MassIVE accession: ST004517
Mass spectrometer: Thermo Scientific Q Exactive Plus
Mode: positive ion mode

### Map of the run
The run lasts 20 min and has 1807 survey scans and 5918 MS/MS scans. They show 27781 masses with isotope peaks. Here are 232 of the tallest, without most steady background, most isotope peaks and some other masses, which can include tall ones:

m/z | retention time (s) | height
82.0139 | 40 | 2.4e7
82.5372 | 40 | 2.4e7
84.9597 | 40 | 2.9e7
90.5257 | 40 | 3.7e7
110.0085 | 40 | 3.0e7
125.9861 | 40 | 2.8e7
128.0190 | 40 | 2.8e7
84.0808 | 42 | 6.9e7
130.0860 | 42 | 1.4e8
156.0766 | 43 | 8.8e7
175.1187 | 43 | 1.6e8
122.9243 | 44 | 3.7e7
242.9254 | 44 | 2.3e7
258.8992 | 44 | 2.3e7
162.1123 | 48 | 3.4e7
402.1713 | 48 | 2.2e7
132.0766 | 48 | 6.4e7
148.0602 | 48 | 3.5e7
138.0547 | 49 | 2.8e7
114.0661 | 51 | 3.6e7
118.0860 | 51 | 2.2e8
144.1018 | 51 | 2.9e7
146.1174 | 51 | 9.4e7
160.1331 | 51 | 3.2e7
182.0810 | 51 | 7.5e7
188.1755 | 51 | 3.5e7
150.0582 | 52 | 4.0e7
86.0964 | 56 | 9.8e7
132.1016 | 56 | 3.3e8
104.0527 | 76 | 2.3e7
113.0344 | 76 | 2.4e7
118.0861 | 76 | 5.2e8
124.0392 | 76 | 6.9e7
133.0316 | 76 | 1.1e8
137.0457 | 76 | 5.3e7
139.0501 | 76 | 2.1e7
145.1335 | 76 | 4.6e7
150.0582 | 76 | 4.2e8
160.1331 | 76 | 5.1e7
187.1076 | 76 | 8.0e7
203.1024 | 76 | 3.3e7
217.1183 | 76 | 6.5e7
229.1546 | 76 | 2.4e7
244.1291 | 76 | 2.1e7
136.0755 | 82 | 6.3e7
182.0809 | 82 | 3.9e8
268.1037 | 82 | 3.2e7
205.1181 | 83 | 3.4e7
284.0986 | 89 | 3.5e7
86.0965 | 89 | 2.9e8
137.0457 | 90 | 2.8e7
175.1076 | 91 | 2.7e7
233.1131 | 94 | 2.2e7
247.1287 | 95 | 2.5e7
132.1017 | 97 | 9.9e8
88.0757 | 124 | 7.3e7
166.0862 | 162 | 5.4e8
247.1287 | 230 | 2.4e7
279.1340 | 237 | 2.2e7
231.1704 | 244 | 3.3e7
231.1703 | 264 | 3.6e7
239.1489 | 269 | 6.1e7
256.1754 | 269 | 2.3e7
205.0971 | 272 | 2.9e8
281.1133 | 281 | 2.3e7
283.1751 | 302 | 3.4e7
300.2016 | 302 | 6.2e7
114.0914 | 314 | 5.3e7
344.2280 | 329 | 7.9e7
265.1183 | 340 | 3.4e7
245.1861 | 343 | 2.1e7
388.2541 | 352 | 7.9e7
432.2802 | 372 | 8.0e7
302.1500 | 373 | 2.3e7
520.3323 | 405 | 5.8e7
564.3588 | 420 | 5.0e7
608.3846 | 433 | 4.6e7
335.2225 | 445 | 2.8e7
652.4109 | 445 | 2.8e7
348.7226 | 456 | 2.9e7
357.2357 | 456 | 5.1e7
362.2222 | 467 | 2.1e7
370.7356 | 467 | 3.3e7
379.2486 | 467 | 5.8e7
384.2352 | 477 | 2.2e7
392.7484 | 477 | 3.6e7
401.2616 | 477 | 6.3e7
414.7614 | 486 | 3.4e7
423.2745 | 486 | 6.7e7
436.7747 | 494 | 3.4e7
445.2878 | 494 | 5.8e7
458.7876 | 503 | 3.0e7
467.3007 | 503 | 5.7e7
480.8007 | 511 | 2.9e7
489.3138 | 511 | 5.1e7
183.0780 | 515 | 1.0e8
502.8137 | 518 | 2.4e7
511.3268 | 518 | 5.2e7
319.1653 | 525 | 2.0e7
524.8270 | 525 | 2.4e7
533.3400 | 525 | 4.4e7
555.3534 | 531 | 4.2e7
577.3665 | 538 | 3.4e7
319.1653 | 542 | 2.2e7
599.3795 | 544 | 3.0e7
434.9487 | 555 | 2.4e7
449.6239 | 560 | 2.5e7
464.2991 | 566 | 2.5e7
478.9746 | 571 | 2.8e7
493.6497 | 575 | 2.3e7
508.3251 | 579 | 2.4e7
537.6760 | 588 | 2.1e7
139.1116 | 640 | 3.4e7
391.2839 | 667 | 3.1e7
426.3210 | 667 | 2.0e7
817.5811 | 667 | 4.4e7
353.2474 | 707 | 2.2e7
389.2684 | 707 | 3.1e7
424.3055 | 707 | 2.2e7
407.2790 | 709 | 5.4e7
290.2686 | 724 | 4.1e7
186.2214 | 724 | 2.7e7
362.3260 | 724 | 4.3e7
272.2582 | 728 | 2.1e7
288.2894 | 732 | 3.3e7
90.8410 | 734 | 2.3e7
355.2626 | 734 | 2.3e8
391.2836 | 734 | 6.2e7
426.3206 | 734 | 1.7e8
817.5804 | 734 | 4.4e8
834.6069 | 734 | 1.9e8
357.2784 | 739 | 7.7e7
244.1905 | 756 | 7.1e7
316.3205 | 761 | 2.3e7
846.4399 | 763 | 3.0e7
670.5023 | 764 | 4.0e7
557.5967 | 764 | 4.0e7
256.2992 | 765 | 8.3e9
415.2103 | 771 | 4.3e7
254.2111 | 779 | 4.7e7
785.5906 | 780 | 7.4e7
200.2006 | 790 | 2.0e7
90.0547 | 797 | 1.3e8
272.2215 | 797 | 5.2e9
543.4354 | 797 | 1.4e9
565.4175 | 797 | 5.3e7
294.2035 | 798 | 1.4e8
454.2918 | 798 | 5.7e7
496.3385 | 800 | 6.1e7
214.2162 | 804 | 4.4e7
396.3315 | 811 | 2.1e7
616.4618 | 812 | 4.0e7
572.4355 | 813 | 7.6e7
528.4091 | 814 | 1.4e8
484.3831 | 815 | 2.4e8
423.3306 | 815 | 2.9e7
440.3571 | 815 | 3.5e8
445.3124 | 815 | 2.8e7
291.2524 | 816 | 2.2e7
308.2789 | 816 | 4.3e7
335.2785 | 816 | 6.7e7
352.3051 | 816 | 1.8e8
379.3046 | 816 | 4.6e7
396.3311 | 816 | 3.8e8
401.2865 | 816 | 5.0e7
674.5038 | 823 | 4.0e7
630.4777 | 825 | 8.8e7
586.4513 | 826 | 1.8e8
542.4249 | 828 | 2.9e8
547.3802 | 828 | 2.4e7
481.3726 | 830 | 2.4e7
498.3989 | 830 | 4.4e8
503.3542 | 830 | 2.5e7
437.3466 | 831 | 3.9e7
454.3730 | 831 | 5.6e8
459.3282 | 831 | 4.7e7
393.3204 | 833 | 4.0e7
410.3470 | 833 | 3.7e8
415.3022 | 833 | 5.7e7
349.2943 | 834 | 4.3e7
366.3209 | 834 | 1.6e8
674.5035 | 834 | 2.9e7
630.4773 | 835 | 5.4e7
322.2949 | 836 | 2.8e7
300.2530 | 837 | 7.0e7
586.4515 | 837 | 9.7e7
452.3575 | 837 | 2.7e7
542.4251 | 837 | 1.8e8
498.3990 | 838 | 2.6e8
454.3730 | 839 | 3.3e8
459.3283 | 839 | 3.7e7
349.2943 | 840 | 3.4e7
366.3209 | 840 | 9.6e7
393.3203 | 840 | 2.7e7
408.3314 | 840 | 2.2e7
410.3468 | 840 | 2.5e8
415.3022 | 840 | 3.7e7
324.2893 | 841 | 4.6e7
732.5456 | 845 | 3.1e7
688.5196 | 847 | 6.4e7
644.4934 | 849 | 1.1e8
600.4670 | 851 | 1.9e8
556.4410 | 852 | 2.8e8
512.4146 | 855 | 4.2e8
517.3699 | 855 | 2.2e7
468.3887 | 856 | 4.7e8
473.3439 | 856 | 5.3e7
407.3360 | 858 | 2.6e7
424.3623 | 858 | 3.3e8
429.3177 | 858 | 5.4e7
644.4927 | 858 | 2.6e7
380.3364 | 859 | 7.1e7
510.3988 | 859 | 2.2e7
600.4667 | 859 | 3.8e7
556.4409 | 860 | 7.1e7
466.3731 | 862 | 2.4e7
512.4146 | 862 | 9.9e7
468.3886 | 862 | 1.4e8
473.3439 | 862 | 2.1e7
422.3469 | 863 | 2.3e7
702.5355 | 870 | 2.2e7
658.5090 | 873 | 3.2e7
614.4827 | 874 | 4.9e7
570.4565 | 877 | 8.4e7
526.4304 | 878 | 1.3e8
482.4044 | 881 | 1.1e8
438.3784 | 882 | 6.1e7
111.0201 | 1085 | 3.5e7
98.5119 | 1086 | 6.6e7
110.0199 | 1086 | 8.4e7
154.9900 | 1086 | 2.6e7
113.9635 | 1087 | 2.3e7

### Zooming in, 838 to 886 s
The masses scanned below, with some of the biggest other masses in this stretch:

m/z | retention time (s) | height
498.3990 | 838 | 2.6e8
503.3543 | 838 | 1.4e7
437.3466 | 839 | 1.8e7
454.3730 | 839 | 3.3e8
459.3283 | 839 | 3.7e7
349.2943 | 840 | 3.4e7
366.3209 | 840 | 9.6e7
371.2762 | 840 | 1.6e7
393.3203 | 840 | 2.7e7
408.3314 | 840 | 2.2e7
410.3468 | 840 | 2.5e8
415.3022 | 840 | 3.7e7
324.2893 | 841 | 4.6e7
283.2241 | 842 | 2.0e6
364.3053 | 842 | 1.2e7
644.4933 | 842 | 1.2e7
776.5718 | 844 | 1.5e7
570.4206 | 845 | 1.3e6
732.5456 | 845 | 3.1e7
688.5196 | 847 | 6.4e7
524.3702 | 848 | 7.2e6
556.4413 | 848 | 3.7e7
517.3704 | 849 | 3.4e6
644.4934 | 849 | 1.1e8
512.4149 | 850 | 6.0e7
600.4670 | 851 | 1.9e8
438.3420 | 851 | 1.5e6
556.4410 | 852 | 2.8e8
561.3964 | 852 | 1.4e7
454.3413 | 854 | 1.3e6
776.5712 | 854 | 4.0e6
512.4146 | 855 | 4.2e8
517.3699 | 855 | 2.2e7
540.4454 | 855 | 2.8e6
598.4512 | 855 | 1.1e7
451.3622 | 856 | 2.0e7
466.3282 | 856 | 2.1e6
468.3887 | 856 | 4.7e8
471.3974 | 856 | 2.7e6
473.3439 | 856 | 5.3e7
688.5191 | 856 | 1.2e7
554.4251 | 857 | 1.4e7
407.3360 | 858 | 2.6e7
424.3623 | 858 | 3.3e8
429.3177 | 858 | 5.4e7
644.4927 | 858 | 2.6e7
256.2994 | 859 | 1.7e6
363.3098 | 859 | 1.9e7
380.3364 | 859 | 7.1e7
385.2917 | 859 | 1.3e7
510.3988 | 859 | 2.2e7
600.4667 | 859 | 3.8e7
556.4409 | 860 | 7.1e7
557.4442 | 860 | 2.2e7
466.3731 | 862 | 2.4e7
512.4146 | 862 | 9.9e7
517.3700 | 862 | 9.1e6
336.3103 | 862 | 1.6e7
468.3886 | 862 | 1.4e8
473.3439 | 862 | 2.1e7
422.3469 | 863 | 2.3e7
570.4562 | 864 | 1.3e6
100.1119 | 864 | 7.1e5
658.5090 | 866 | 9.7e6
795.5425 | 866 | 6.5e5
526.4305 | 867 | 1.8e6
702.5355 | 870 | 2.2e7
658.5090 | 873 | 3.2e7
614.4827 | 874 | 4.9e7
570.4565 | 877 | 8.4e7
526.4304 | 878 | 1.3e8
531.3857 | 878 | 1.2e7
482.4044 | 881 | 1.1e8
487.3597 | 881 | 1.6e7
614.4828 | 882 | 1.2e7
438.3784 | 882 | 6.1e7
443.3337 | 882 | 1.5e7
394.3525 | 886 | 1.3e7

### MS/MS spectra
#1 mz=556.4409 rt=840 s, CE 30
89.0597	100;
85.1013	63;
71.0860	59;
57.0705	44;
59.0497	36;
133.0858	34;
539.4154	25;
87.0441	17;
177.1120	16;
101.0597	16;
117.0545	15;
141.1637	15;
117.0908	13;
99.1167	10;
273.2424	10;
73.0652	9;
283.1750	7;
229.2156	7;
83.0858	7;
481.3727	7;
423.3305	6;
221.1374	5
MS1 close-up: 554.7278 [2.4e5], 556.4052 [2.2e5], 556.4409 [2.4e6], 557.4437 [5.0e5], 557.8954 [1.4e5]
Likely formula C28H58O9 ([M+NH4]+, ion C28H62NO9+). (p = 0.97).
Peak formulas, by exact mass: 57.0705 = C4H9+; 59.0497 = C3H7O+; 71.0860 = C5H11+; 73.0652 = C4H9O+; 83.0858 = C6H11+; 85.1013 = C6H13+; 87.0441 = C4H7O2+; 89.0597 = C4H9O2+; 99.1167 = C7H15+; 101.0597 = C5H9O2+; 117.0545 = C5H9O3+; 117.0908 = C6H13O2+; 133.0858 = C6H13O3+; 141.1637 = C10H21+; 177.1120 = C8H17O4+; 221.1374 = C10H21O5+; 229.2156 = C14H29O2+; 273.2424 = C16H33O3+; 283.1750 = C12H27O7+; 423.3305 = C22H47O7+; 481.3727 = C25H53O8+ (C3H9NO lost); 539.4154 = C28H59O9+ (NH3 lost)
Candidates for C28H58O9 [M+NH4]+, with the chance of each: CCCCCCCCCCOCC(C)OCC(C)OCCOCCOCCOCCOCCOCCO (0.43); Octaethylene glycol monododecyl ether, CCCCCCCCCCCCOCCOCCOCCOCCOCCOCCOCCOCCO (0.05); something else (0.52)

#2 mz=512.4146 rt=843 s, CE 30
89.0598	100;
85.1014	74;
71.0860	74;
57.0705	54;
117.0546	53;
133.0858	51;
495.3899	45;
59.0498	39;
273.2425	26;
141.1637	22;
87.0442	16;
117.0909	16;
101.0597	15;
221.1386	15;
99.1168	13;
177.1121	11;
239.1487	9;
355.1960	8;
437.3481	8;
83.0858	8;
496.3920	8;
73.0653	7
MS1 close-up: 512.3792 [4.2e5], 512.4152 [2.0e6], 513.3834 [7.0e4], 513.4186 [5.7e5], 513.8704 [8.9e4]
[M+NH4]+ of C26H54O8; a weak lead is Dodecylheptaglycol, CCCCCCCCCCCCOCCOCCOCCOCCOCCOCCOCCO or something close to it. (p = 0.52).
Peak formulas, by exact mass: 57.0705 = C4H9+; 59.0498 = C3H7O+; 71.0860 = C5H11+; 73.0653 = C4H9O+; 83.0858 = C6H11+; 85.1014 = C6H13+; 87.0442 = C4H7O2+; 89.0598 = C4H9O2+; 99.1168 = C7H15+; 101.0597 = C5H9O2+; 117.0546 = C5H9O3+; 117.0909 = C6H13O2+; 133.0858 = C6H13O3+; 141.1637 = C10H21+; 177.1121 = C8H17O4+; 221.1386 = C10H21O5+; 239.1487 = C10H23O6+; 273.2425 = C16H33O3+; 437.3481 = C23H49O7+ (C3H9NO lost); 495.3899 = C26H55O8+ (NH3 lost)

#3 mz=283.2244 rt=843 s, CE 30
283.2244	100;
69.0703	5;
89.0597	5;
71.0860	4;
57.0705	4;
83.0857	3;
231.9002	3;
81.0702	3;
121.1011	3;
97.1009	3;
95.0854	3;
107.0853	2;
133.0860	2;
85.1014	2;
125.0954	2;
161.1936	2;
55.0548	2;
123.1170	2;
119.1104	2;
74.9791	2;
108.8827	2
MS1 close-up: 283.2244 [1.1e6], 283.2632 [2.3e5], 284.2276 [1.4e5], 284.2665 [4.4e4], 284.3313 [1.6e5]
Likely formula C15H32O3 ([M+Na]+, ion C15H32NaO3+). Another ion of the same compound would help confirm this. (p = 0.90).
Peak formulas, by exact mass: 55.0548 = C4H7+; 57.0705 = C4H9+; 69.0703 = C5H9+; 71.0860 = C5H11+; 81.0702 = C6H9+; 83.0857 = C6H11+; 85.1014 = C6H13+; 95.0854 = C7H11+; 97.1009 = C7H13+; 107.0853 = C8H11+; 121.1011 = C9H13+; 123.1170 = C9H15+; 125.0954 = C8H13O+; 283.2244 = C15H32NaO3+ (precursor)

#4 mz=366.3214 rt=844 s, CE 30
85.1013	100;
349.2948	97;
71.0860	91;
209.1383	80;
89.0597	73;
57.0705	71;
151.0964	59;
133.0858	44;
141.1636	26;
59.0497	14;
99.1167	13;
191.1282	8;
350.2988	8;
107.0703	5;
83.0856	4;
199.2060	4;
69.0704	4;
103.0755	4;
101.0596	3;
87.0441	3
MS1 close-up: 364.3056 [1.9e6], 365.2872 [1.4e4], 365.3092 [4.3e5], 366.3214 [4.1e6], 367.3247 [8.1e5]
Likely formula C19H40O5 ([M+NH4]+, ion C19H44NO5+). (p = 0.91). Class: Organooxygen compounds.
Peak formulas, by exact mass: 57.0705 = C4H9+; 59.0497 = C3H7O+; 71.0860 = C5H11+; 83.0856 = C6H11+; 85.1013 = C6H13+; 99.1167 = C7H15+; 107.0703 = C4H11O3+; 141.1636 = C10H21+; 151.0964 = C6H15O4+; 191.1282 = C9H19O4+; 209.1383 = C9H21O5+; 349.2948 = C19H41O5+ (NH3 lost)

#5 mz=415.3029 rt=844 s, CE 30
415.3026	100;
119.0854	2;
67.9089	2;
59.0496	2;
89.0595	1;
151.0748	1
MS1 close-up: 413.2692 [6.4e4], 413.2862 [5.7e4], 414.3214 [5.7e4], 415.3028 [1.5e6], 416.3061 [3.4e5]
Likely formula C21H44O6 ([M+Na]+, ion C21H44NaO6+). Another ion of the same compound would help confirm this. (p = 0.91).
Peak formulas, by exact mass: 59.0496 = C3H7O+; 119.0854 = C9H11+; 151.0748 = C9H11O2+; 415.3026 = C21H44NaO6+ (precursor)

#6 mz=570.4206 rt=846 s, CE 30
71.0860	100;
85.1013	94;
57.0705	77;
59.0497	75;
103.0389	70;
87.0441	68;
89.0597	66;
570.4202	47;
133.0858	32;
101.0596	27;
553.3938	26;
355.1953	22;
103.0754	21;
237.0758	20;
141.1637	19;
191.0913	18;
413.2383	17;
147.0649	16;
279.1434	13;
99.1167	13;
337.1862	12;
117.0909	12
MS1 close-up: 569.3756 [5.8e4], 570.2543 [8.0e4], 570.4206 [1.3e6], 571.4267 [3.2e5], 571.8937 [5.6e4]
Likely formula C28H56O10 ([M+NH4]+, ion C28H60NO10+). (p = 0.93).
Peak formulas, by exact mass: 57.0705 = C4H9+; 59.0497 = C3H7O+; 71.0860 = C5H11+; 85.1013 = C6H13+; 87.0441 = C4H7O2+; 89.0597 = C4H9O2+; 99.1167 = C7H15+; 101.0596 = C5H9O2+; 103.0389 = C4H7O3+; 103.0754 = C5H11O2+; 117.0909 = C6H13O2+; 133.0858 = C6H13O3+; 141.1637 = C10H21+; 147.0649 = C6H11O4+; 191.0913 = C8H15O5+; 237.0758 = C12H13O5+; 279.1434 = C12H23O7+; 355.1953 = C15H31O9+; 413.2383 = C18H37O10+; 553.3938 = C28H57O10+ (NH3 lost); 570.4202 = C28H60NO10+ (precursor)

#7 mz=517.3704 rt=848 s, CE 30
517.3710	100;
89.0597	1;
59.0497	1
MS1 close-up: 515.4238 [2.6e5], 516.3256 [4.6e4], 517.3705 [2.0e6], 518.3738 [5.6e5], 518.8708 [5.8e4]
Appears at about the same time as scan 2, and the two masses fit one molecule, C26H54O8, as [M+NH4]+ there and [M+Na]+ here. So this ion is probably C26H54NaO8+.
Peak formulas, by exact mass: 59.0497 = C3H7O+; 89.0597 = C4H9O2+; 517.3710 = C26H54NaO8+ (precursor)

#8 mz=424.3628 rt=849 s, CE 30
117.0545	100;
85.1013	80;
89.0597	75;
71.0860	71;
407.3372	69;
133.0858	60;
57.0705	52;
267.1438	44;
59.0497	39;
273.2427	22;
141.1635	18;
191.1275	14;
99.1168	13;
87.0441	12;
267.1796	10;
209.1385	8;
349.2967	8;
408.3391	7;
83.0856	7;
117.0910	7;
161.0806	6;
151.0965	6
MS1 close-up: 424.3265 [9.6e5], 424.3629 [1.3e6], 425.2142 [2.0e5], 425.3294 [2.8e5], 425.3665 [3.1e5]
Likely formula C22H46O6 ([M+NH4]+, ion C22H50NO6+). (p = 0.92).
Peak formulas, by exact mass: 57.0705 = C4H9+; 59.0497 = C3H7O+; 71.0860 = C5H11+; 83.0856 = C6H11+; 85.1013 = C6H13+; 87.0441 = C4H7O2+; 99.1168 = C7H15+; 117.0545 = C5H9O3+; 117.0910 = C6H13O2+; 141.1635 = C10H21+; 151.0965 = C6H15O4+; 161.0806 = C7H13O4+; 191.1275 = C9H19O4+; 209.1385 = C9H21O5+; 267.1796 = C12H27O6+; 407.3372 = C22H47O6+ (NH3 lost)

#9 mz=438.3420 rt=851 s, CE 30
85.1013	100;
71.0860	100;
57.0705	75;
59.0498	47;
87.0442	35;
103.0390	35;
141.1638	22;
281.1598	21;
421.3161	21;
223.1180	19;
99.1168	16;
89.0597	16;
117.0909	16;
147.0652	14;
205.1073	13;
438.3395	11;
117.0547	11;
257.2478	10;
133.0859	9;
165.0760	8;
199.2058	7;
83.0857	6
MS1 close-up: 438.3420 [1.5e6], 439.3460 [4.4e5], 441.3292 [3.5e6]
Likely formula C22H44O7 ([M+NH4]+, ion C22H48NO7+). (p = 0.86).
Peak formulas, by exact mass: 57.0705 = C4H9+; 59.0498 = C3H7O+; 71.0860 = C5H11+; 83.0857 = C6H11+; 85.1013 = C6H13+; 87.0442 = C4H7O2+; 89.0597 = C4H9O2+; 99.1168 = C7H15+; 103.0390 = C4H7O3+; 117.0547 = C5H9O3+; 117.0909 = C6H13O2+; 133.0859 = C6H13O3+; 141.1638 = C10H21+; 147.0652 = C6H11O4+; 165.0760 = C6H13O5+; 199.2058 = C13H27O+; 205.1073 = C9H17O5+; 223.1180 = C9H19O6+; 257.2478 = C16H33O2+; 281.1598 = C12H25O7+; 421.3161 = C22H45O7+ (NH3 lost); 438.3395 = C22H48NO7+ (precursor)

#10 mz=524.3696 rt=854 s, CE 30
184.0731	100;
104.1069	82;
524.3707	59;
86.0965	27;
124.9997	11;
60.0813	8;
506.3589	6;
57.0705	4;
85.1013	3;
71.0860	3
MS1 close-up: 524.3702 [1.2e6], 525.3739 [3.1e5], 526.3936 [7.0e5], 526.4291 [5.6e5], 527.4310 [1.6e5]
lysophosphatidylcholine; LPC 18:0; C26H54NO7P; [M+H]+. Branching and the place of the chain on the backbone are not determined.
Peak formulas, by exact mass: 57.0705 = C4H9+; 60.0813 = C3H10N+; 86.0965 = C5H12N+; 104.1069 = C5H14NO+; 124.9997 = C2H6O4P+; 184.0731 = C5H15NO4P+; 506.3589 = C26H53NO6P+ (H2O lost); 524.3707 = C26H55NO7P+ (precursor)

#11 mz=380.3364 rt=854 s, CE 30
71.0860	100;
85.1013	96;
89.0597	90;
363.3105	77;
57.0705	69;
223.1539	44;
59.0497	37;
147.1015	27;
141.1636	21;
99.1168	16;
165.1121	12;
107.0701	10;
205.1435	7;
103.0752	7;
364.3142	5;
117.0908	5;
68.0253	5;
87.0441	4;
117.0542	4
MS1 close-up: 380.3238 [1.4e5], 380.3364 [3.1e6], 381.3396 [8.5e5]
[M+NH4]+ of C20H42O5; a weak lead is 2-[2-[2-[2-(5-methylundecoxy)ethoxy]ethoxy]ethoxy]ethanol, CCCCCCC(C)CCCCOCCOCCOCCOCCO or something close to it. (p = 0.51).
Peak formulas, by exact mass: 57.0705 = C4H9+; 59.0497 = C3H7O+; 71.0860 = C5H11+; 85.1013 = C6H13+; 87.0441 = C4H7O2+; 99.1168 = C7H15+; 103.0752 = C5H11O2+; 107.0701 = C4H11O3+; 117.0908 = C6H13O2+; 141.1636 = C10H21+; 147.1015 = C7H15O3+; 165.1121 = C7H17O4+; 205.1435 = C10H21O4+; 223.1539 = C10H23O5+; 363.3105 = C20H43O5+ (NH3 lost)

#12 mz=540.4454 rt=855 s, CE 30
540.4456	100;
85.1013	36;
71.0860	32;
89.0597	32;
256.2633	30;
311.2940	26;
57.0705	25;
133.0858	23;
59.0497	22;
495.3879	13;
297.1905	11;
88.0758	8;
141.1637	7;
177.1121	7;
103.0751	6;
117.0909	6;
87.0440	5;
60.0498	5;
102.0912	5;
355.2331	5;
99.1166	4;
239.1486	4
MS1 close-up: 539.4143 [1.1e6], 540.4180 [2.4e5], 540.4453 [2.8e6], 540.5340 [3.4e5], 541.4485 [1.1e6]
Ion formula probably C28H62NO8+. (p = 0.54).
Peak formulas, by exact mass: 57.0705 = C4H9+; 59.0497 = C3H7O+; 71.0860 = C5H11+; 85.1013 = C6H13+; 87.0440 = C4H7O2+; 99.1166 = C7H15+; 103.0751 = C5H11O2+; 117.0909 = C6H13O2+; 141.1637 = C10H21+; 239.1486 = C10H23O6+; 256.2633 = C16H34NO+; 297.1905 = C13H29O7+; 355.2331 = C16H35O8+; 495.3879 = C26H55O8+ (C2H7N lost); 540.4456 = C28H62NO8+ (precursor)

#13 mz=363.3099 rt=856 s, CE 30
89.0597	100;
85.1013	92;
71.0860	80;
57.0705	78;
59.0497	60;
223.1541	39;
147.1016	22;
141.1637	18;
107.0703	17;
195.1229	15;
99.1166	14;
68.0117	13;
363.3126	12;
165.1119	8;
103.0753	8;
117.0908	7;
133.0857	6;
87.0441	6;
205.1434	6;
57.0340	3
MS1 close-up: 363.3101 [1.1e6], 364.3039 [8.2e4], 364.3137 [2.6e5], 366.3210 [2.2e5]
Appears at about the same time as scan 11, and the two masses fit one molecule, C20H42O5, as [M+NH4]+ there and [M+H]+ here. That would make the ion C20H43O5+.
Peak formulas, by exact mass: 57.0705 = C4H9+; 71.0860 = C5H11+; 85.1013 = C6H13+; 99.1166 = C7H15+; 107.0703 = C4H11O3+; 117.0908 = C6H13O2+; 195.1229 = C8H19O5+; 363.3126 = C20H43O5+ (precursor)

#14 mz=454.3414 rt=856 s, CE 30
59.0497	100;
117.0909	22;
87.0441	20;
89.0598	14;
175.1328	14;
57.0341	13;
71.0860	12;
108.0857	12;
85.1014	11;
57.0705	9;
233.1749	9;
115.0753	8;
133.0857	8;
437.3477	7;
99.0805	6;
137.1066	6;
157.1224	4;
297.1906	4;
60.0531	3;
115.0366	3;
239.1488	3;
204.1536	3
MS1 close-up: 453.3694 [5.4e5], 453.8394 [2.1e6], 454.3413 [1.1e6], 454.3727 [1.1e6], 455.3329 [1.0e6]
Small ions: 137.1066 C8H13N2+, 133.0857 C6H13O3+, 117.0909 C6H13O2+, 115.0753 C6H11O2+, 99.0805 C6H11O+, 89.0598 C4H9O2+, 87.0441 C4H7O2+, 85.1014 C6H13+, 71.0860 C5H11+, 59.0497 C3H7O+, 57.0705 C4H9+, 57.0341 C3H5O+. The spectrum may be mixed.

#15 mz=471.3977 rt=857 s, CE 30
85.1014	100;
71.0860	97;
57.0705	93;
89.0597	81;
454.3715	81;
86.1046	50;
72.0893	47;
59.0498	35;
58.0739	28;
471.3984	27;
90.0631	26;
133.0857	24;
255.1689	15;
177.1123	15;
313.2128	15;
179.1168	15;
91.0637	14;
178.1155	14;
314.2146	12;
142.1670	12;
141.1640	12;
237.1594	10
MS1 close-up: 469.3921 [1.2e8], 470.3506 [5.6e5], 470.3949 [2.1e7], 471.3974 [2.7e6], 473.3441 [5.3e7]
Ion formula probably C23H55N2O7+. Another ion of the same compound would help confirm this. (p = 0.53).
Peak formulas, by exact mass: 57.0705 = C4H9+; 59.0498 = C3H7O+; 71.0860 = C5H11+; 85.1014 = C6H13+; 89.0597 = C4H9O2+; 133.0857 = C6H13O3+; 141.1640 = C10H21+; 177.1123 = C8H17O4+; 471.3984 = C23H55N2O7+ (precursor)

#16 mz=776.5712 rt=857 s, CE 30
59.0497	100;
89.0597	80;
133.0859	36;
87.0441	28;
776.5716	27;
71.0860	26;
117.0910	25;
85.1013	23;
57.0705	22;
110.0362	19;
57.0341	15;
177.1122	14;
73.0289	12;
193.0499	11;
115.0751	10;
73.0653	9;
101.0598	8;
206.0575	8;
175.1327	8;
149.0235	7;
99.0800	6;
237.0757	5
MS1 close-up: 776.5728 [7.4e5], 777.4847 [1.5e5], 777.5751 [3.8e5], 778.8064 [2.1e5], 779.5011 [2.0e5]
Likely formula C38H78O14 ([M+NH4]+, ion C38H82NO14+). (p = 0.87). Class: Organooxygen compounds. This scan alone may not settle the call.
Peak formulas, by exact mass: 57.0341 = C3H5O+; 57.0705 = C4H9+; 59.0497 = C3H7O+; 71.0860 = C5H11+; 73.0289 = C3H5O2+; 73.0653 = C4H9O+; 85.1013 = C6H13+; 87.0441 = C4H7O2+; 89.0597 = C4H9O2+; 99.0800 = C6H11O+; 101.0598 = C5H9O2+; 110.0362 = C6H6O2+•; 115.0751 = C6H11O2+; 117.0910 = C6H13O2+; 133.0859 = C6H13O3+; 149.0235 = C8H5O3+; 175.1327 = C9H19O3+; 177.1122 = C8H17O4+; 193.0499 = C10H9O4+; 237.0757 = C12H13O5+; 776.5716 = C38H82NO14+ (precursor)
Candidates for C38H78O14 [M+NH4]+, with the chance of each: CCCCCCCCCCCCOCCOCCOCCOCCOCCOCCOCCOCCOCCOCCOCCOCCOCCO (0.38); something else (0.62)

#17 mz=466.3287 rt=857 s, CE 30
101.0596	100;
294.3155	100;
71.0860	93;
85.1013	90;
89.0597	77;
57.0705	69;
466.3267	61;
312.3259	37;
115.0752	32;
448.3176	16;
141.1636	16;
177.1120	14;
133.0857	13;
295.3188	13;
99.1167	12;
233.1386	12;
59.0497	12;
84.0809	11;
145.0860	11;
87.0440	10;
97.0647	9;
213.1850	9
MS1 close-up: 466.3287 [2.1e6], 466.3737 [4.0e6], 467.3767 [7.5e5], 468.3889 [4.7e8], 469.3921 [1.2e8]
Likely formula C23H48NO6P ([M+H]+, ion C23H49NO6P+). This scan alone may not settle the call. (p = 0.91) The spectrum may be mixed.
Peak formulas, by exact mass: 57.0705 = C4H9+; 59.0497 = C3H7O+; 71.0860 = C5H11+; 84.0809 = C5H10N+; 85.1013 = C6H13+; 87.0440 = C4H7O2+; 97.0647 = C6H9O+; 99.1167 = C7H15+; 101.0596 = C5H9O2+; 115.0752 = C6H11O2+; 141.1636 = C10H21+; 145.0860 = C7H13O3+; 213.1850 = C13H25O2+; 294.3155 = C20H40N+; 312.3259 = C20H42NO+; 448.3176 = C23H47NO5P+ (H2O lost); 466.3267 = C23H49NO6P+ (precursor)

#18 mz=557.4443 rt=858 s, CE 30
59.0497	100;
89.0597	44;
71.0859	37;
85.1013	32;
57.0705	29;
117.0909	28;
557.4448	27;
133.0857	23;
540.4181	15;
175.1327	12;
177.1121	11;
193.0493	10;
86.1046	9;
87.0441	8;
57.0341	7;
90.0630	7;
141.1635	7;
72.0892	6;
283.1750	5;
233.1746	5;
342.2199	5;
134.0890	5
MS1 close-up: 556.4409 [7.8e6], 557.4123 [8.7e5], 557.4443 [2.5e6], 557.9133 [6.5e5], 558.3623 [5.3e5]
[M+NH4]+ of C28H58O9; a weak lead is CCCCCCCCCCOCC(C)OCC(C)OCCOCCOCCOCCOCCOCCO or something close to it. What was isolated is the M+1 isotope of that ion. (p = 0.51)

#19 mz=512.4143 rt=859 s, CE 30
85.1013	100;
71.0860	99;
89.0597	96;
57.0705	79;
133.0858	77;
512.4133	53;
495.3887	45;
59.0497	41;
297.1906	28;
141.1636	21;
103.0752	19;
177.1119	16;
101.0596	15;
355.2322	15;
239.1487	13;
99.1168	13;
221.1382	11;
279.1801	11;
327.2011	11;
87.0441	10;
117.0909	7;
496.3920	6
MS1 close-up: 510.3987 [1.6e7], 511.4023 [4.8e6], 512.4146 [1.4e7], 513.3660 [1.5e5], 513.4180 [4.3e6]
[M+NH4]+ of C26H54O8; a weak lead is Dodecylheptaglycol, CCCCCCCCCCCCOCCOCCOCCOCCOCCOCCOCCO or something close to it. (p = 0.51).
Peak formulas, by exact mass: 57.0705 = C4H9+; 59.0497 = C3H7O+; 71.0860 = C5H11+; 85.1013 = C6H13+; 87.0441 = C4H7O2+; 89.0597 = C4H9O2+; 99.1168 = C7H15+; 101.0596 = C5H9O2+; 103.0752 = C5H11O2+; 117.0909 = C6H13O2+; 133.0858 = C6H13O3+; 141.1636 = C10H21+; 177.1119 = C8H17O4+; 221.1382 = C10H21O5+; 239.1487 = C10H23O6+; 279.1801 = C13H27O6+; 297.1906 = C13H29O7+; 327.2011 = C14H31O8+; 355.2322 = C16H35O8+; 495.3887 = C26H55O8+ (NH3 lost); 512.4133 = C26H58NO8+ (precursor)

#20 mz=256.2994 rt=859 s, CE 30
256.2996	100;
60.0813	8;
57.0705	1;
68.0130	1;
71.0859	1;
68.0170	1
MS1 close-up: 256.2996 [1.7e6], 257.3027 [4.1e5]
Ion formula C17H38N+; adduct and structure open. (p = 1.00). Class: Organonitrogen compounds.
Peak formulas, by exact mass: 57.0705 = C4H9+; 60.0813 = C3H10N+; 71.0859 = C5H11+; 256.2996 = C17H38N+ (precursor)

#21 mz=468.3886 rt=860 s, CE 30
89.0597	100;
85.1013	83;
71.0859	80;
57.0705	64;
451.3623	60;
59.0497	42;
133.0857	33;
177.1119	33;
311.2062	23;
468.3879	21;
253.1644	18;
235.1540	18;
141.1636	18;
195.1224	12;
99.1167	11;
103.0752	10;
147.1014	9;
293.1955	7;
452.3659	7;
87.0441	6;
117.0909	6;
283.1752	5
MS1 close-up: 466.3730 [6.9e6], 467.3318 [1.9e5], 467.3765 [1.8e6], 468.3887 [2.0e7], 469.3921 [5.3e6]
[M+NH4]+ of C24H50O7; a weak lead is Hexaethylene glycol monododecyl ether, CCCCCCCCCCCCOCCOCCOCCOCCOCCOCCO or something close to it. (p = 0.54). Class: Organooxygen compounds.
Peak formulas, by exact mass: 57.0705 = C4H9+; 59.0497 = C3H7O+; 71.0859 = C5H11+; 85.1013 = C6H13+; 87.0441 = C4H7O2+; 99.1167 = C7H15+; 103.0752 = C5H11O2+; 117.0909 = C6H13O2+; 141.1636 = C10H21+; 147.1014 = C7H15O3+; 195.1224 = C8H19O5+; 235.1540 = C11H23O5+; 253.1644 = C11H25O6+; 283.1752 = C12H27O7+; 311.2062 = C14H31O7+; 451.3623 = C24H51O7+ (NH3 lost); 468.3879 = C24H54NO7+ (precursor)

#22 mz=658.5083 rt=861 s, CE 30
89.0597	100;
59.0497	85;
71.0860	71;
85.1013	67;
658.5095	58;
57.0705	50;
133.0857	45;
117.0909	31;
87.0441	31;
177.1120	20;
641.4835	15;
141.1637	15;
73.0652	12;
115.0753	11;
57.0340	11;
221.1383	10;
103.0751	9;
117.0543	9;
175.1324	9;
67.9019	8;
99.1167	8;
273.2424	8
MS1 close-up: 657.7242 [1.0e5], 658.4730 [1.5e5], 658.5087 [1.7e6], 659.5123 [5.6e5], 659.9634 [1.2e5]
Likely formula C33H68O11 ([M+NH4]+, ion C33H72NO11+). (p = 0.93).
Peak formulas, by exact mass: 57.0340 = C3H5O+; 57.0705 = C4H9+; 59.0497 = C3H7O+; 71.0860 = C5H11+; 73.0652 = C4H9O+; 85.1013 = C6H13+; 87.0441 = C4H7O2+; 89.0597 = C4H9O2+; 99.1167 = C7H15+; 103.0751 = C5H11O2+; 115.0753 = C6H11O2+; 117.0543 = C5H9O3+; 117.0909 = C6H13O2+; 133.0857 = C6H13O3+; 141.1637 = C10H21+; 175.1324 = C9H19O3+; 177.1120 = C8H17O4+; 221.1383 = C10H21O5+; 273.2424 = C16H33O3+; 641.4835 = C33H69O11+ (NH3 lost); 658.5095 = C33H72NO11+ (precursor)
Candidates for C33H68O11 [M+NH4]+, with the chance of each: CCCCCCCCCCOCC(C)OCC(C)OCC(C)OCCOCCOCCOCCOCCOCCOCCO (0.49); something else (0.51)

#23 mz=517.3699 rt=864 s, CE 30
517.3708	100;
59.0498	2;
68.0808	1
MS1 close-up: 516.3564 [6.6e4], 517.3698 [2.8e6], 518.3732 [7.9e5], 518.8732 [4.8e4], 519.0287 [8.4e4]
Comes out with scan 19, and the two masses fit one molecule, C26H54O8, as [M+NH4]+ there and [M+Na]+ here. So this ion is probably C26H54NaO8+.
Peak formulas, by exact mass: 59.0498 = C3H7O+; 517.3708 = C26H54NaO8+ (precursor)

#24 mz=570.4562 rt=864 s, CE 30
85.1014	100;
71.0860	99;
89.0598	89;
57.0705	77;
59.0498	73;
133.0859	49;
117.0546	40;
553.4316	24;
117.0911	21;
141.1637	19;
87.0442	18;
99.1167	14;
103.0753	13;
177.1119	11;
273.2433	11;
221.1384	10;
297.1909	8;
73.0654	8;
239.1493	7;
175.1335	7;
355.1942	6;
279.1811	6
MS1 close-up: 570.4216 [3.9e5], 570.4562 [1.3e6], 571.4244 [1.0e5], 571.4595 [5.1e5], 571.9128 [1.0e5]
Likely formula C29H60O9 ([M+NH4]+, ion C29H64NO9+). (p = 0.96). Class: Organooxygen compounds.
Peak formulas, by exact mass: 57.0705 = C4H9+; 59.0498 = C3H7O+; 71.0860 = C5H11+; 73.0654 = C4H9O+; 85.1014 = C6H13+; 87.0442 = C4H7O2+; 89.0598 = C4H9O2+; 99.1167 = C7H15+; 103.0753 = C5H11O2+; 117.0546 = C5H9O3+; 117.0911 = C6H13O2+; 133.0859 = C6H13O3+; 141.1637 = C10H21+; 175.1335 = C9H19O3+; 177.1119 = C8H17O4+; 221.1384 = C10H21O5+; 239.1493 = C10H23O6+; 273.2433 = C16H33O3+; 279.1811 = C13H27O6+; 297.1909 = C13H29O7+; 553.4316 = C29H61O9+ (NH3 lost)
Candidates for C29H60O9 [M+NH4]+, with the chance of each: CCCCCCCCCCOCC(C)OCC(C)OCC(C)OCCOCCOCCOCCOCCO (in silico) (0.21); something else (0.79)

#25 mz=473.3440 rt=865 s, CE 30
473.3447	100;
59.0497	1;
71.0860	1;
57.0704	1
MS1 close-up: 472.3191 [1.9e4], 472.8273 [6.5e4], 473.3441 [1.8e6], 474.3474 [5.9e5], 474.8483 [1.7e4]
Appears at about the same time as scan 21, and together they fit one molecule, C24H50O7, as [M+NH4]+ there and [M+Na]+ here. The ion is then C24H50NaO7+.
Peak formulas, by exact mass: 57.0704 = C4H9+; 59.0497 = C3H7O+; 71.0860 = C5H11+; 473.3447 = C24H50NaO7+ (precursor)

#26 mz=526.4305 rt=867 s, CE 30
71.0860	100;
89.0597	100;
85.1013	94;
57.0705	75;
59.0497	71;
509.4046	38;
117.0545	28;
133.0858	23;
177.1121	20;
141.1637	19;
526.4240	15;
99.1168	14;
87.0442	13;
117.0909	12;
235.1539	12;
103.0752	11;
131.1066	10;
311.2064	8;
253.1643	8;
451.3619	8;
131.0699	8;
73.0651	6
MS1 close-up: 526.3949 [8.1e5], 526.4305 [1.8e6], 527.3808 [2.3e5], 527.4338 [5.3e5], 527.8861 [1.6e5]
Likely formula C27H56O8 ([M+NH4]+, ion C27H60NO8+). (p = 0.93).
Peak formulas, by exact mass: 57.0705 = C4H9+; 59.0497 = C3H7O+; 71.0860 = C5H11+; 73.0651 = C4H9O+; 85.1013 = C6H13+; 87.0442 = C4H7O2+; 99.1168 = C7H15+; 103.0752 = C5H11O2+; 117.0545 = C5H9O3+; 117.0909 = C6H13O2+; 131.0699 = C6H11O3+; 131.1066 = C7H15O2+; 141.1637 = C10H21+; 235.1539 = C11H23O5+; 253.1643 = C11H25O6+; 311.2064 = C14H31O7+; 451.3619 = C24H51O7+ (C3H9NO lost); 509.4046 = C27H57O8+ (NH3 lost)
Candidates for C27H56O8 [M+NH4]+, with the chance of each: CCCCCCCCCCOCC(C)OCC(C)OCC(C)OCCOCCOCCOCCO (in silico) (0.18); something else (0.82)

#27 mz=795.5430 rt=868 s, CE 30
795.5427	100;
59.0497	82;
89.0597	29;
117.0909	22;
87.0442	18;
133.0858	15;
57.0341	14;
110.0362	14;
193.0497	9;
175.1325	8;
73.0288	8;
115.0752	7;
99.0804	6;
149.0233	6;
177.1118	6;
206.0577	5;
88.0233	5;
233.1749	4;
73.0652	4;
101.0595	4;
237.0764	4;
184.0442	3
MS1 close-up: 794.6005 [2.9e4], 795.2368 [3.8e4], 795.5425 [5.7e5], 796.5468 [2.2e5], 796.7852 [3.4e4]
Likely formula C39H80O14 ([M+Na]+, ion C39H80NaO14+). Another ion of the same compound would help confirm this. (p = 0.71).
Peak formulas, by exact mass: 57.0341 = C3H5O+; 59.0497 = C3H7O+; 73.0288 = C3H5O2+; 73.0652 = C4H9O+; 87.0442 = C4H7O2+; 89.0597 = C4H9O2+; 99.0804 = C6H11O+; 101.0595 = C5H9O2+; 110.0362 = C6H6O2+•; 115.0752 = C6H11O2+; 117.0909 = C6H13O2+; 133.0858 = C6H13O3+; 149.0233 = C8H5O3+; 175.1325 = C9H19O3+; 177.1118 = C8H17O4+; 193.0497 = C10H9O4+; 233.1749 = C12H25O4+; 237.0764 = C12H13O5+; 795.5427 = C39H80NaO14+ (precursor)

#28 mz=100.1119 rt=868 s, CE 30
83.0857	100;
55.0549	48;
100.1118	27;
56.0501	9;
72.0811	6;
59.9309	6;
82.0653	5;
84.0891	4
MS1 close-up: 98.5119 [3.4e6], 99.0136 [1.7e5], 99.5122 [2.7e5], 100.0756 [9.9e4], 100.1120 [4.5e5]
Ion formula C6H14N+; adduct and structure open. (p = 1.00).
Peak formulas, by exact mass: 55.0549 = C4H7+ (C2H7N lost); 56.0501 = C3H6N+ (C3H8 lost); 72.0811 = C4H10N+ (C2H4 lost); 83.0857 = C6H11+ (NH3 lost); 100.1118 = C6H14N+ (precursor)

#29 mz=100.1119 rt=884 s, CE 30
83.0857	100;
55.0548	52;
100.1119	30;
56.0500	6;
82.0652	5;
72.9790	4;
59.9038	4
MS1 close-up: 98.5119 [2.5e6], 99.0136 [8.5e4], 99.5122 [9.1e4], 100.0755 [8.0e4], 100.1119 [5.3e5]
Ion formula C6H14N+; adduct and structure open. (p = 1.00).
Peak formulas, by exact mass: 55.0548 = C4H7+ (C2H7N lost); 56.0500 = C3H6N+ (C3H8 lost); 83.0857 = C6H11+ (NH3 lost); 100.1119 = C6H14N+ (precursor)

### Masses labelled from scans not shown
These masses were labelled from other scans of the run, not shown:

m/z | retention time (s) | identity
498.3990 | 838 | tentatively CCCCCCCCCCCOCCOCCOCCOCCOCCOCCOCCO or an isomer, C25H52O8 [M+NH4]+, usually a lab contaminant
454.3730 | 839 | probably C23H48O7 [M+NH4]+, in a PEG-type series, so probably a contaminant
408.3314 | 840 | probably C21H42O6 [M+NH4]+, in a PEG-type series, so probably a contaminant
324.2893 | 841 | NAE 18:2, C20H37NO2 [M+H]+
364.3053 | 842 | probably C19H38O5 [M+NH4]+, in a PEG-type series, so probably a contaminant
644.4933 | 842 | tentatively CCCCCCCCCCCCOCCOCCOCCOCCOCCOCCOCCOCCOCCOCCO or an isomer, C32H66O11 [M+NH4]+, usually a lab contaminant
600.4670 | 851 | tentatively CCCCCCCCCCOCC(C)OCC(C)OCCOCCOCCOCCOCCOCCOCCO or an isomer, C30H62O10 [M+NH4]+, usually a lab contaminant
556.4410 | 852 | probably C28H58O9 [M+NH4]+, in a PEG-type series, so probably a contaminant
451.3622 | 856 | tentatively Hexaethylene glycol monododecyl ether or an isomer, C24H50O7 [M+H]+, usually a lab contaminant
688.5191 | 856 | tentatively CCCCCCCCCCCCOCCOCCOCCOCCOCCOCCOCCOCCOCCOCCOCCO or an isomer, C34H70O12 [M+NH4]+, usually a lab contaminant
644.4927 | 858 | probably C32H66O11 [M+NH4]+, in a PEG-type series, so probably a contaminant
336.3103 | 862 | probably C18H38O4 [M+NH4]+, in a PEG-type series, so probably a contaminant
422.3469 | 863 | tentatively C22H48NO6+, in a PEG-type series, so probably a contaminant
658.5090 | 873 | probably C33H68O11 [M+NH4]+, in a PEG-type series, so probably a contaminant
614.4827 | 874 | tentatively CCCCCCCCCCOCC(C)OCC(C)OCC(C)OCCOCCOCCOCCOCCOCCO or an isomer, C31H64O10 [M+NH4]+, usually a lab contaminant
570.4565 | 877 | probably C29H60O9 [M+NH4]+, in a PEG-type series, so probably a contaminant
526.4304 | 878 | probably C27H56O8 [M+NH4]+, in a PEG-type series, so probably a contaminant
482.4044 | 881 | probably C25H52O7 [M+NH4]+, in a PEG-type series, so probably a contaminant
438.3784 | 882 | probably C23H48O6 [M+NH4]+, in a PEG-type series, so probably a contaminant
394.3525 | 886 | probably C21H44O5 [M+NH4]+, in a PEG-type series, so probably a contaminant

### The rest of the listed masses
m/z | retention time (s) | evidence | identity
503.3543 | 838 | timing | probably [M+Na]+ of the molecule that gives 498.3990 (tentatively CCCCCCCCCCCOCCOCCOCCOCCOCCOCCOCCO or an isomer), usually a lab contaminant
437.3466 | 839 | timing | probably [M+H]+ of the molecule that gives 454.3730 (C23H48O7), in a PEG-type series, so probably a contaminant
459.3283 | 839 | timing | probably [M+Na]+ of the molecule that gives 454.3730 (C23H48O7), in a PEG-type series, so probably a contaminant
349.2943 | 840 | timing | probably [M+H]+ of the molecule that gives 366.3209 (C19H40O5), in a PEG-type series, so probably a contaminant
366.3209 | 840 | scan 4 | probably C19H40O5 [M+NH4]+, in a PEG-type series, so probably a contaminant
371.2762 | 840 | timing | probably [M+Na]+ of the molecule that gives 366.3209 (C19H40O5), in a PEG-type series, so probably a contaminant
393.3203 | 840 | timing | probably [M+H]+ of the molecule that gives 415.3022 (C21H44O6), in a PEG-type series, so probably a contaminant
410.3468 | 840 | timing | probably [M+NH4]+ of the molecule that gives 415.3022 (C21H44O6), in a PEG-type series, so probably a contaminant
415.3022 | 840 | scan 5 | probably C21H44O6 [M+Na]+, in a PEG-type series, so probably a contaminant
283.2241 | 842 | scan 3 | probably C15H32O3 [M+Na]+
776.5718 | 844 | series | likely an ethoxylated polymer, one of a series with steps of C2H4O
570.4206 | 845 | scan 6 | probably C28H56O10 [M+NH4]+
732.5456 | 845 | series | likely an ethoxylated polymer, one of a series with steps of C2H4O
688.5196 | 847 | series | likely an ethoxylated polymer, one of a series with steps of C2H4O
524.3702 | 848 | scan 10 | LPC 18:0, C26H54NO7P [M+H]+
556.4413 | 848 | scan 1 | probably C28H58O9 [M+NH4]+
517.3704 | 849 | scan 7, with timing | probably [M+Na]+ of the molecule that gives 512.4149 (tentatively Dodecylheptaglycol or an isomer), usually a lab contaminant
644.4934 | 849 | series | likely an ethoxylated polymer, one of a series with steps of C2H4O
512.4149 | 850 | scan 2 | tentatively Dodecylheptaglycol or an isomer, C26H54O8 [M+NH4]+, usually a lab contaminant
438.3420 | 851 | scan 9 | probably C22H44O7 [M+NH4]+
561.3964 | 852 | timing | probably [M+Na]+ of the molecule that gives 556.4410 (C28H58O9), in a PEG-type series, so probably a contaminant
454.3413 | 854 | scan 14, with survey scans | probably an isotope peak of 453.8392
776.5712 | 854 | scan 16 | probably C38H78O14 [M+NH4]+, in a PEG-type series, so probably a contaminant
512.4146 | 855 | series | likely an ethoxylated polymer, one of a series with steps of C2H4O
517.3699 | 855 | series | likely an ethoxylated polymer, one of a series with steps of C2H4O
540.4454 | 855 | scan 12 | tentatively C28H62NO8+
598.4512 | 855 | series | likely an ethoxylated polymer, one of a series with steps of C2H4O
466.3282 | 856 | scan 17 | probably C23H48NO6P [M+H]+ (the spectrum may be mixed)
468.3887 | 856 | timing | probably [M+NH4]+ of the molecule that gives 451.3622 (tentatively Hexaethylene glycol monododecyl ether or an isomer), usually a lab contaminant
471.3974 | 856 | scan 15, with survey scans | probably an isotope peak of 468.3887, and not the ion that its scan alone suggests
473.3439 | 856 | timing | probably [M+Na]+ of the molecule that gives 451.3622 (tentatively Hexaethylene glycol monododecyl ether or an isomer), usually a lab contaminant
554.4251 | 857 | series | likely an ethoxylated polymer, one of a series with steps of C2H4O
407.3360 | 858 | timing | probably [M+H]+ of the molecule that gives 424.3623 (C22H46O6), in a PEG-type series, so probably a contaminant
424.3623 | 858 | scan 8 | probably C22H46O6 [M+NH4]+, in a PEG-type series, so probably a contaminant
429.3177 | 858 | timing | probably [M+Na]+ of the molecule that gives 424.3623 (C22H46O6), in a PEG-type series, so probably a contaminant
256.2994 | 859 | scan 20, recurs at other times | C17H38N+ (perhaps background, or a peak's tail)
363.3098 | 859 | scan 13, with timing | probably [M+H]+ of the molecule that gives 380.3364 (C20H42O5), usually a lab contaminant
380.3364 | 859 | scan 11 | tentatively 2-[2-[2-[2-(5-methylundecoxy)ethoxy]ethoxy]ethoxy]ethanol or an isomer, C20H42O5 [M+NH4]+, usually a lab contaminant
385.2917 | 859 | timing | probably [M+Na]+ of the molecule that gives 380.3364 (C20H42O5), usually a lab contaminant
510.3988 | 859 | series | likely an ethoxylated polymer, one of a series with steps of C2H4O
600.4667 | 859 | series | likely an ethoxylated polymer, one of a series with steps of C2H4O
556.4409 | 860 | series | likely an ethoxylated polymer, one of a series with steps of C2H4O
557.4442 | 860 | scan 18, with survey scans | probably an isotope peak of 556.4409
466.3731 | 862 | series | likely an ethoxylated polymer, one of a series with steps of C2H4O
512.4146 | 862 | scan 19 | tentatively Dodecylheptaglycol or an isomer, C26H54O8 [M+NH4]+, usually a lab contaminant
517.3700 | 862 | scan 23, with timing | probably [M+Na]+ of the molecule that gives 512.4146 (tentatively Dodecylheptaglycol or an isomer), usually a lab contaminant
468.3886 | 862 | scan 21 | tentatively Hexaethylene glycol monododecyl ether or an isomer, C24H50O7 [M+NH4]+, usually a lab contaminant
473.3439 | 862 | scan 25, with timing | probably [M+Na]+ of the molecule that gives 468.3886 (tentatively Hexaethylene glycol monododecyl ether or an isomer), usually a lab contaminant
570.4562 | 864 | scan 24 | probably C29H60O9 [M+NH4]+
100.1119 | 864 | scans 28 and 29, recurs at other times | C6H14N+ (perhaps background, or a peak's tail)
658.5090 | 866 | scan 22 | probably C33H68O11 [M+NH4]+, in a PEG-type series, so probably a contaminant
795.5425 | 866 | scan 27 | probably C39H80O14 [M+Na]+
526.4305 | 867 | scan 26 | probably C27H56O8 [M+NH4]+
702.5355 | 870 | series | likely an ethoxylated polymer, one of a series with steps of C2H4O
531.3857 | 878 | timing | probably [M+Na]+ of the molecule that gives 526.4304 (C27H56O8), in a PEG-type series, so probably a contaminant
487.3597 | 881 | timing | probably [M+Na]+ of the molecule that gives 482.4044 (C25H52O7), in a PEG-type series, so probably a contaminant
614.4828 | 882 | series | likely an ethoxylated polymer, one of a series with steps of C2H4O
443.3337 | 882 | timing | probably [M+Na]+ of the molecule that gives 438.3784 (C23H48O6), in a PEG-type series, so probably a contaminant

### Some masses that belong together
- At 838 s, 2 masses probably come from one molecule, tentatively CCCCCCCCCCCOCCOCCOCCOCCOCCOCCOCCO or an isomer (C25H52O8), usually a lab contaminant: 498.3990 [M+NH4]+ and 503.3543 [M+Na]+.
- At 839 s, 3 masses probably come from one molecule, C23H48O7, in a PEG-type series, so probably a contaminant: 454.3730 [M+NH4]+, 437.3466 [M+H]+ and 459.3283 [M+Na]+.
- At 840 s, 3 masses probably come from one molecule, C19H40O5, in a PEG-type series, so probably a contaminant: 366.3209 [M+NH4]+, 349.2943 [M+H]+ and 371.2762 [M+Na]+.
- At 840 s, 3 masses probably come from one molecule, C21H44O6, in a PEG-type series, so probably a contaminant: 415.3022 [M+Na]+, 393.3203 [M+H]+ and 410.3468 [M+NH4]+.
- At 850 s, 2 masses probably come from one molecule, tentatively Dodecylheptaglycol or an isomer (C26H54O8), usually a lab contaminant: 512.4149 [M+NH4]+ and 517.3704 [M+Na]+.
- At 852 s, 2 masses probably come from one molecule, C28H58O9, in a PEG-type series, so probably a contaminant: 556.4410 [M+NH4]+ and 561.3964 [M+Na]+.
- At 856 s, 3 masses probably come from one molecule, tentatively Hexaethylene glycol monododecyl ether or an isomer (C24H50O7), usually a lab contaminant: 451.3622 [M+H]+, 473.3439 [M+Na]+ and 468.3887 [M+NH4]+.
- At 858 s, 3 masses probably come from one molecule, C22H46O6, in a PEG-type series, so probably a contaminant: 424.3623 [M+NH4]+, 407.3360 [M+H]+ and 429.3177 [M+Na]+.
- At 859 s, 3 masses probably come from one molecule, tentatively 2-[2-[2-[2-(5-methylundecoxy)ethoxy]ethoxy]ethoxy]ethanol or an isomer (C20H42O5), usually a lab contaminant: 380.3364 [M+NH4]+, 363.3098 [M+H]+ and 385.2917 [M+Na]+.
- At 862 s, 2 masses probably come from one molecule, tentatively Dodecylheptaglycol or an isomer (C26H54O8), usually a lab contaminant: 512.4146 [M+NH4]+ and 517.3700 [M+Na]+.
- At 862 s, 2 masses probably come from one molecule, tentatively Hexaethylene glycol monododecyl ether or an isomer (C24H50O7), usually a lab contaminant: 468.3886 [M+NH4]+ and 473.3439 [M+Na]+.
- At 878 s, 2 masses probably come from one molecule, C27H56O8, in a PEG-type series, so probably a contaminant: 526.4304 [M+NH4]+ and 531.3857 [M+Na]+.
- At 881 s, 2 masses probably come from one molecule, C25H52O7, in a PEG-type series, so probably a contaminant: 482.4044 [M+NH4]+ and 487.3597 [M+Na]+.
- At 882 s, 2 masses probably come from one molecule, C23H48O6, in a PEG-type series, so probably a contaminant: 438.3784 [M+NH4]+ and 443.3337 [M+Na]+.